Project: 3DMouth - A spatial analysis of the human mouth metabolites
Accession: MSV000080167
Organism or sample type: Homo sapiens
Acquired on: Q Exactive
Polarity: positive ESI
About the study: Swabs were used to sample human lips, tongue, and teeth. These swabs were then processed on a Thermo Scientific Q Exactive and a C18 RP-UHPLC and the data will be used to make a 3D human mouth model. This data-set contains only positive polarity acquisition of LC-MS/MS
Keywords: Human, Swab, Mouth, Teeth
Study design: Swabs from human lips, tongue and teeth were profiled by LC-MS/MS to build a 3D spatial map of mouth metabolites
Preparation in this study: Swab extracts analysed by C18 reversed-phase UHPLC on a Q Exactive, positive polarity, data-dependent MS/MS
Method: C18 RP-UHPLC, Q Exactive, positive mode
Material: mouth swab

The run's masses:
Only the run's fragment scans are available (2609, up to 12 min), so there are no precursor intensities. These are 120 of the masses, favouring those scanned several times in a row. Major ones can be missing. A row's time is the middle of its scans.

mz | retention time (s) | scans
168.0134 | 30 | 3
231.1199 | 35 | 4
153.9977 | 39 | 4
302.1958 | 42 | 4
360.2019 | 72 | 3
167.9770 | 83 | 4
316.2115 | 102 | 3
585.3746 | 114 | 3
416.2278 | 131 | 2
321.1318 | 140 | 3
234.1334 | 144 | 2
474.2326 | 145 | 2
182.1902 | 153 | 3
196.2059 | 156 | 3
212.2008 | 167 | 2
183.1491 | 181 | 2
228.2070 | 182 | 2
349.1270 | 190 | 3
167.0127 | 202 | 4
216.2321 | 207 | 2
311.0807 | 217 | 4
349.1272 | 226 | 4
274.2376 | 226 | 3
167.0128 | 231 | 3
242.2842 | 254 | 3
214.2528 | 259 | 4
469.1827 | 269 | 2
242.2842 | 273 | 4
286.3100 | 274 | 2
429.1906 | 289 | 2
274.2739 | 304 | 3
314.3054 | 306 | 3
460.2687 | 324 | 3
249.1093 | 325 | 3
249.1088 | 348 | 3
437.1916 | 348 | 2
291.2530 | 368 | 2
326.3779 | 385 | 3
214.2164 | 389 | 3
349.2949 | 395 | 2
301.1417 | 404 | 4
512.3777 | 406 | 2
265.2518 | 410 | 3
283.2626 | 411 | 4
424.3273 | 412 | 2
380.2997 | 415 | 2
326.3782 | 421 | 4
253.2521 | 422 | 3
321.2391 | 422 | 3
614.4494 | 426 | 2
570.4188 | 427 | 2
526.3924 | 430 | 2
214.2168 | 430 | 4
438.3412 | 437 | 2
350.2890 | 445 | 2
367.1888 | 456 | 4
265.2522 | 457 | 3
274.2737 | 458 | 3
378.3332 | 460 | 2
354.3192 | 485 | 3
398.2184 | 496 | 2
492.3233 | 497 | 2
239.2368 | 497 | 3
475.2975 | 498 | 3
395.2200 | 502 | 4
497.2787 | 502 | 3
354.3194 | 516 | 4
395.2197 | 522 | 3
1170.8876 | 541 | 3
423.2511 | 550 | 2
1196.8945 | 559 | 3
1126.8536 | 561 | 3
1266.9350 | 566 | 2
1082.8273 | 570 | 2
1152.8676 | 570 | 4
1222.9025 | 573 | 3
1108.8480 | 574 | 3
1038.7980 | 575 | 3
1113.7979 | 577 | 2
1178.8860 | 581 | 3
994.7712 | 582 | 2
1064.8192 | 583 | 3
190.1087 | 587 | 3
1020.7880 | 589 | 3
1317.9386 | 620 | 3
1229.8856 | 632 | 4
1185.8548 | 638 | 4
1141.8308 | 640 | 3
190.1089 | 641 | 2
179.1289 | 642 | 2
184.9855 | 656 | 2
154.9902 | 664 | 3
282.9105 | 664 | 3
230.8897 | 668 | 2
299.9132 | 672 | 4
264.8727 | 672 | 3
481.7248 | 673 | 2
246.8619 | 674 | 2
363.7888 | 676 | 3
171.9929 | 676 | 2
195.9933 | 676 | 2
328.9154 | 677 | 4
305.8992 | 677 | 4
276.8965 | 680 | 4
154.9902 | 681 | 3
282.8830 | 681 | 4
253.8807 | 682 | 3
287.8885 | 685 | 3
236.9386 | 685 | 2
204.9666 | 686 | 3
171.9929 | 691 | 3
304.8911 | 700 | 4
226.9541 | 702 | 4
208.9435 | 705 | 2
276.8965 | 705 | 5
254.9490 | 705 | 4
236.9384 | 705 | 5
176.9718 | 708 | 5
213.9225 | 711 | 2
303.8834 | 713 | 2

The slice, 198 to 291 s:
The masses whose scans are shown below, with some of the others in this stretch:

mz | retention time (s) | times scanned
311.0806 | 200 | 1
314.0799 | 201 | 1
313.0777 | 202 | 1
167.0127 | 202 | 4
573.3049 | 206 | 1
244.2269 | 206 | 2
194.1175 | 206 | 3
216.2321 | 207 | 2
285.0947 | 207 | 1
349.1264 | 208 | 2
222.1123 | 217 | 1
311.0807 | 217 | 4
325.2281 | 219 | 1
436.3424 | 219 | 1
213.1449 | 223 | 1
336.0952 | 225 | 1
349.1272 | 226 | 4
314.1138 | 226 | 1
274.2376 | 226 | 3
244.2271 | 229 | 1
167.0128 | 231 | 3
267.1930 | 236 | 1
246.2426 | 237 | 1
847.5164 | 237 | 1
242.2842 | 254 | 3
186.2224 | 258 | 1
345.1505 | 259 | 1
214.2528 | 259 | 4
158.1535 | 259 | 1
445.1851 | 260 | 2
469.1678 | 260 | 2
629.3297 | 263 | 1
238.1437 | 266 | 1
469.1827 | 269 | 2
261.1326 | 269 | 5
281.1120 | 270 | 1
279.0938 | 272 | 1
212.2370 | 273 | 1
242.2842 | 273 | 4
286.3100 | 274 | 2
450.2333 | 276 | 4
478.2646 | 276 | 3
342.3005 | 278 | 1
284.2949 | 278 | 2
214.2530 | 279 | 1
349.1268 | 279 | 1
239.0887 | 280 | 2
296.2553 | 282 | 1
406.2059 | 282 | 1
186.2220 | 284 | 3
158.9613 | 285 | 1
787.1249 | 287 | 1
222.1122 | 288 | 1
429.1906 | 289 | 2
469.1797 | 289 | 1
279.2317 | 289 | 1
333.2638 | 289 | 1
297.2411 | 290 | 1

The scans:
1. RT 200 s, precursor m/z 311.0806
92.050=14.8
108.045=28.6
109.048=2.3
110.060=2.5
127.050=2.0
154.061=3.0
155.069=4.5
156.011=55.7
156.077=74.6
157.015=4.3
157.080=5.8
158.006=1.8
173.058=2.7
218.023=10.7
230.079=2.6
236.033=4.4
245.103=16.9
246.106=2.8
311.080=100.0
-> Small ions: 108.045 C6H6NO+, 92.050 C6H6N+. Formula: undetermined. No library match.

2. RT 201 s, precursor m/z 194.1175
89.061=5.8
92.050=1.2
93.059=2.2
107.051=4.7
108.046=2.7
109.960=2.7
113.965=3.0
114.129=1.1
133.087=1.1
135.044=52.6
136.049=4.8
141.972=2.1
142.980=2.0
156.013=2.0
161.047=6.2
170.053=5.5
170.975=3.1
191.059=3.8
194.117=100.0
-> Best ion formula, uncertain: C11H16NO2+. A better scan would help confirm this. Confidence 0.77.
Assigned peaks: 107.051 C7H7O+ loss of C4H9NO; 108.046 C6H6NO+ loss of C5H10O; 135.044 C8H7O2+ loss of C3H9N; 194.117 precursor

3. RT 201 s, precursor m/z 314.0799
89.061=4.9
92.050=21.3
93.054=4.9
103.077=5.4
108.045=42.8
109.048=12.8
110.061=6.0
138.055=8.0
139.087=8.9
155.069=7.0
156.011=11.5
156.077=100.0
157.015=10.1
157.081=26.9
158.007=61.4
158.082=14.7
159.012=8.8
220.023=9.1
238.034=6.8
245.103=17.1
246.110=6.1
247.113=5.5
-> Small ions: 158.082 C7H12NO3+, 108.045 C6H6NO+, 92.050 C6H6N+. Formula: undetermined. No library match.

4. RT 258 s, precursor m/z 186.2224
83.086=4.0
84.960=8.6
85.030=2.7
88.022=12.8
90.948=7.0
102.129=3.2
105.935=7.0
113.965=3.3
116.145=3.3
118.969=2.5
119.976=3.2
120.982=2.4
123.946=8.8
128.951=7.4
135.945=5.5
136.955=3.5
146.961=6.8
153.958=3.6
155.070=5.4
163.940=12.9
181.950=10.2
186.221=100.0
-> Best ion formula, uncertain: C12H28N+. May be an in-source fragment.

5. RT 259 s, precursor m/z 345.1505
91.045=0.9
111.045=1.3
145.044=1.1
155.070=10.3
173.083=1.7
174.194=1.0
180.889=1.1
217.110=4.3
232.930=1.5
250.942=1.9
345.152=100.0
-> Small ions: 173.083 C9H9N4+, 111.045 C6H7O2+. Formula: undetermined. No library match.

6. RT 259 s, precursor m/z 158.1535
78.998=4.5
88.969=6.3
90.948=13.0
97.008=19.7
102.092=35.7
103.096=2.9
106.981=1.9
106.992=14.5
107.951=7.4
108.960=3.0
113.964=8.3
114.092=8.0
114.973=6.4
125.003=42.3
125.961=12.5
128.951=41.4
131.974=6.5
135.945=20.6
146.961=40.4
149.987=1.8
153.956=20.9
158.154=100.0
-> Precursor loses C4H8 to 102.092. Small ions: 114.092 C6H12NO+, 102.092 C5H12NO+. Formula: undetermined. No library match.

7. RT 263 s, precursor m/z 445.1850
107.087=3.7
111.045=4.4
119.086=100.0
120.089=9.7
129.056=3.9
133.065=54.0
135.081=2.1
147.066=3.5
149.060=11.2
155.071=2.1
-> Ion C19H34KO9+, likely [M+K]+ of C19H34O9; structure open. Another ion of the same compound would help confirm this. Confidence 0.74.
Assigned peaks: 111.045 C6H7O2+; 119.086 C9H11+; 133.065 C9H9O+; 149.060 C9H9O2+

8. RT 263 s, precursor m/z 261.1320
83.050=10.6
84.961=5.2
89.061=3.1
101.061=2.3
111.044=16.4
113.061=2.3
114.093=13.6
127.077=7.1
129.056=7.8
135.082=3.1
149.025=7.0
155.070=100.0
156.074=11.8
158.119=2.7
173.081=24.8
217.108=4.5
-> Probably not a sample metabolite as such: magnesium adduct ion, MgC12H19N3O2+. Confidence 0.65.

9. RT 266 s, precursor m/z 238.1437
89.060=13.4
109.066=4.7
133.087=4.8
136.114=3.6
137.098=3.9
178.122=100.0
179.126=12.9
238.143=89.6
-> Precursor loses C2H4O2 to 178.122. Small ions: 89.060 C4H9O2+. Formula: undetermined. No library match.

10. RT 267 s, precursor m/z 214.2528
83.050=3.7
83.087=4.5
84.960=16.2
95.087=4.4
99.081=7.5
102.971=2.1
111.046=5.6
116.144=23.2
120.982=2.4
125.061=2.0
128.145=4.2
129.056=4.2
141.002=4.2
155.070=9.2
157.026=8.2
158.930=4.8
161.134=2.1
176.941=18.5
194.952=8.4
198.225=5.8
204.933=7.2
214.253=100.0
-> Small ions: 116.144 C7H18N+. Formula: undetermined. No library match.

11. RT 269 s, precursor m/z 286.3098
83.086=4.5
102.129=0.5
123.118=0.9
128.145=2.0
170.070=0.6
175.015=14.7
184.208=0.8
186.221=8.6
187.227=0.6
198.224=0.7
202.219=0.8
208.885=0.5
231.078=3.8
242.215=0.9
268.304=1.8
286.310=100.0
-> Small ions: 83.086 C6H11+. Formula: undetermined. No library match.

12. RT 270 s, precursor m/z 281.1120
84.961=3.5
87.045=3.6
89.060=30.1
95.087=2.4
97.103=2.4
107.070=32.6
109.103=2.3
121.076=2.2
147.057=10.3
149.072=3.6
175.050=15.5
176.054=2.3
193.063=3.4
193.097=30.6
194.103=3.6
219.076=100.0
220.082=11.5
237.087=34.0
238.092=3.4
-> Small ions: 107.070 C4H11O3+, 89.060 C4H9O2+. Formula: undetermined. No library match.

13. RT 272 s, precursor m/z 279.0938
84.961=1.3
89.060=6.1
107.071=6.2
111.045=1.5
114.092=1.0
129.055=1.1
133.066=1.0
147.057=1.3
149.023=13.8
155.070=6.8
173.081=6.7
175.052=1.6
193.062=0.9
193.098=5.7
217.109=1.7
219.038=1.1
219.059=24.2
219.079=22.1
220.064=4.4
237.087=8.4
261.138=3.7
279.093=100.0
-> Small ions: 107.071 C4H11O3+, 89.060 C4H9O2+. Formula: undetermined. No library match.

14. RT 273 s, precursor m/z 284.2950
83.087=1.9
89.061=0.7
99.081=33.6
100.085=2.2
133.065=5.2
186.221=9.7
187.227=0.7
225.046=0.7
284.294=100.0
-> Small ions: 99.081 C6H11O+. Tentative formulas, best first: C18H38NO+ 0.13. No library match.

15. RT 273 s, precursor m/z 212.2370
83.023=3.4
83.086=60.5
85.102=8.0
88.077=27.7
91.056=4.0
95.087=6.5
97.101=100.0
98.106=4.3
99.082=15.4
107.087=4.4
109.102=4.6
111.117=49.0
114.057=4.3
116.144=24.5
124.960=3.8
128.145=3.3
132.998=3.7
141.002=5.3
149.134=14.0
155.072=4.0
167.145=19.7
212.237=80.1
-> Small ions: 116.144 C7H18N+, 111.117 C8H15+, 97.101 C7H13+, 83.086 C6H11+. Formula: undetermined. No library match.

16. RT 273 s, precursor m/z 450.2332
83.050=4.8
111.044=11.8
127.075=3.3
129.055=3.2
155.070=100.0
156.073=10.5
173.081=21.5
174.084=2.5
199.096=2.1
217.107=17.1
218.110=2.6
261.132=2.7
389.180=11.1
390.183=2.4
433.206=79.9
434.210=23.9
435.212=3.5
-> Best ion formula, uncertain: C20H36NO10+. A better scan would help confirm this.

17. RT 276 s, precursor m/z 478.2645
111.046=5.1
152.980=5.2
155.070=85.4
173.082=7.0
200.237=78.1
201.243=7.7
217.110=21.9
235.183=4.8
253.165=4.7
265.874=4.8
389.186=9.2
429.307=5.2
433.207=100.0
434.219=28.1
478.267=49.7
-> Best ion formula, uncertain: C22H40NO10+. A better scan would help confirm this.

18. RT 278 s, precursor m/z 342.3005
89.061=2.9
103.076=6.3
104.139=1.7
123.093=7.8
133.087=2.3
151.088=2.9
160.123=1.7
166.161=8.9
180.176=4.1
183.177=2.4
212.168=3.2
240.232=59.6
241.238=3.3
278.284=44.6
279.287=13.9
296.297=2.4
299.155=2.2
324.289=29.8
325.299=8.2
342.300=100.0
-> Precursor loses CH2O2 + H2O to 278.284. Small ions: 103.076 C5H11O2+. Formula: undetermined. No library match.

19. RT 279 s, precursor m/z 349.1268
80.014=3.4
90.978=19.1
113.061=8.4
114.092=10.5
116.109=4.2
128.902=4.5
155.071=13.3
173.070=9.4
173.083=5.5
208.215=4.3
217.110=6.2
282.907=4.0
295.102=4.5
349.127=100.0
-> Small ions: 173.083 C9H9N4+, 155.071 C8H11O3+, 114.092 C6H12NO+, 113.061 C6H9O2+, 80.014 C4H2NO+. Formula: undetermined. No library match.

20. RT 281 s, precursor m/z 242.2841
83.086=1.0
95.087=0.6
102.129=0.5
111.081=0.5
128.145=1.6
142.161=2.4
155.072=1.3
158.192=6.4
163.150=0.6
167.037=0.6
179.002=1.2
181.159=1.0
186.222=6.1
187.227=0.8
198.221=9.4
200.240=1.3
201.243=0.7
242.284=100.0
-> Precursor loses C4H8 to 186.222. Small ions: 102.129 C6H16N+. Formula: undetermined. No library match.

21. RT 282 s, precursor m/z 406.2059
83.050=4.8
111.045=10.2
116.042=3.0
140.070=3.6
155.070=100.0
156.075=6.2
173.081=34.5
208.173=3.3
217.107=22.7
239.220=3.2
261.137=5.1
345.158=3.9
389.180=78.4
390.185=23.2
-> Precursor loses NH3 to 389.180. Small ions: 111.045 C6H7O2+. Formula: undetermined. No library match.

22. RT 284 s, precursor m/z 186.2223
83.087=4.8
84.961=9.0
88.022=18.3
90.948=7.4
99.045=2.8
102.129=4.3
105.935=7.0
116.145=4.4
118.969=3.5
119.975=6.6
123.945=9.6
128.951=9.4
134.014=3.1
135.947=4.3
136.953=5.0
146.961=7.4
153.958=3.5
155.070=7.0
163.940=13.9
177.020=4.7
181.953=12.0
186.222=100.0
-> Best ion formula, uncertain: C12H28N+. May be an in-source fragment.

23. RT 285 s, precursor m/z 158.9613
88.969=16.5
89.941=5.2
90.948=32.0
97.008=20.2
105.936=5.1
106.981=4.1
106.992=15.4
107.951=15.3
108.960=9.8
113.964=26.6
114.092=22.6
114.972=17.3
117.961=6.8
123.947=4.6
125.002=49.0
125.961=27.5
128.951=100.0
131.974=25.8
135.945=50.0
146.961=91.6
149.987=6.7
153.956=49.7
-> Likely salt cluster ion. Confidence 0.80.

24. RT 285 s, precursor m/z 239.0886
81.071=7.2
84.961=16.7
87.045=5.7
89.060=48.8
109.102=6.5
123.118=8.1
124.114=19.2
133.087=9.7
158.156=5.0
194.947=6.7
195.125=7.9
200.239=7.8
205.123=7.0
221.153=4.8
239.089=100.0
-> Small ions: 133.087 C6H13O3+, 109.102 C8H13+, 89.060 C4H9O2+. Formula: undetermined. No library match.

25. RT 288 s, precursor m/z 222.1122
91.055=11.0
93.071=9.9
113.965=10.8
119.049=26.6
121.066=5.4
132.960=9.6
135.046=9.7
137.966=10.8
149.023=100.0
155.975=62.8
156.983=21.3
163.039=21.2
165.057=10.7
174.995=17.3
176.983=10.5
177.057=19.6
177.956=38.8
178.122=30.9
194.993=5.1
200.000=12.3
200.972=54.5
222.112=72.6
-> Best ion formula, uncertain: C12H16NO3+.

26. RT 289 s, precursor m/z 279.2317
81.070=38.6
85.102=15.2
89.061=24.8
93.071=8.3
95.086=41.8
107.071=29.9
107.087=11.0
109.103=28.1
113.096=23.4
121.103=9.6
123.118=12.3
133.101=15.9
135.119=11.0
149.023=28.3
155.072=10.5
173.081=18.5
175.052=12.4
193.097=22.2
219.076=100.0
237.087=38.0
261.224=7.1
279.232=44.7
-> Best ion formula, uncertain: C18H31O2+. A better scan would help confirm this. Some main peaks are unassigned, so the spectrum may be mixed.

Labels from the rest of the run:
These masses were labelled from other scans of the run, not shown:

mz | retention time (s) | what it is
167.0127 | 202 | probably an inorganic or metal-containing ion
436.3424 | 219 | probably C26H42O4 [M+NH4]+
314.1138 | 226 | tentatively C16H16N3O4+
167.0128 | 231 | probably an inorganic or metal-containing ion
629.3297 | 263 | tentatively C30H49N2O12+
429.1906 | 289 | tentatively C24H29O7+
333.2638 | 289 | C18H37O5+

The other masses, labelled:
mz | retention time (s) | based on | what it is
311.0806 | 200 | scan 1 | unassigned
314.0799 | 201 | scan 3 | unassigned
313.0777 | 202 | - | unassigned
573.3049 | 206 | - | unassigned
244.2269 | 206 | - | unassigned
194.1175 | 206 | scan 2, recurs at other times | tentatively C11H16NO2+ (perhaps background, or a peak's tail)
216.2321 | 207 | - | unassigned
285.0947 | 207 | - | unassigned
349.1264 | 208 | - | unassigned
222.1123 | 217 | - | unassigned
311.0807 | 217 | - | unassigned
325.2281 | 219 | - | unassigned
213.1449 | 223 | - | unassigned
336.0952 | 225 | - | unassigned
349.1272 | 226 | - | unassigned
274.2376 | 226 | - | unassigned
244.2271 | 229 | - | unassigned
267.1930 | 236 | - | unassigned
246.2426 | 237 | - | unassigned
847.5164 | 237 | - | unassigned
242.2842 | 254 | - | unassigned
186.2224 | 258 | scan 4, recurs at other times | tentatively C12H28N+ (perhaps background, or a peak's tail)
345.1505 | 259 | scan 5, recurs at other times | unassigned (perhaps background, or a peak's tail)
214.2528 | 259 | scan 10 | unassigned
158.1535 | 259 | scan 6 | unassigned
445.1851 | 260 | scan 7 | probably C19H34O9 [M+K]+
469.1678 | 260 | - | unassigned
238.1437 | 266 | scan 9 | unassigned
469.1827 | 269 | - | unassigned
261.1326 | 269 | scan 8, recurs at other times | probably a magnesium adduct ion (perhaps background, or a peak's tail)
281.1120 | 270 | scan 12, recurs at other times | unassigned (perhaps background, or a peak's tail)
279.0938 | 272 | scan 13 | unassigned
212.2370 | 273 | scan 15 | unassigned
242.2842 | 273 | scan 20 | unassigned
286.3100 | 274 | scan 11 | unassigned
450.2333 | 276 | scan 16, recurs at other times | tentatively C20H36NO10+ (perhaps background, or a peak's tail)
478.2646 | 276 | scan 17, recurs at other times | tentatively C22H40NO10+ (perhaps background, or a peak's tail)
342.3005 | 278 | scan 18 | unassigned
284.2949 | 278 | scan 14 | unassigned
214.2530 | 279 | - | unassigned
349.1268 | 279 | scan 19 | unassigned
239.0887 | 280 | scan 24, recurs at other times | unassigned (perhaps background, or a peak's tail)
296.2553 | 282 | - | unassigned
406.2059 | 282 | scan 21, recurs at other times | unassigned (perhaps background, or a peak's tail)
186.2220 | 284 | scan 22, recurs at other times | tentatively C12H28N+ (perhaps background, or a peak's tail)
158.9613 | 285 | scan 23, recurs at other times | probably a salt cluster ion (perhaps background, or a peak's tail)
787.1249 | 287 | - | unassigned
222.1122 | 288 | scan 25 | tentatively C12H16NO3+
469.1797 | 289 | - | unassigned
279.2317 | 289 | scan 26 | tentatively C18H31O2+ (the spectrum may be mixed)
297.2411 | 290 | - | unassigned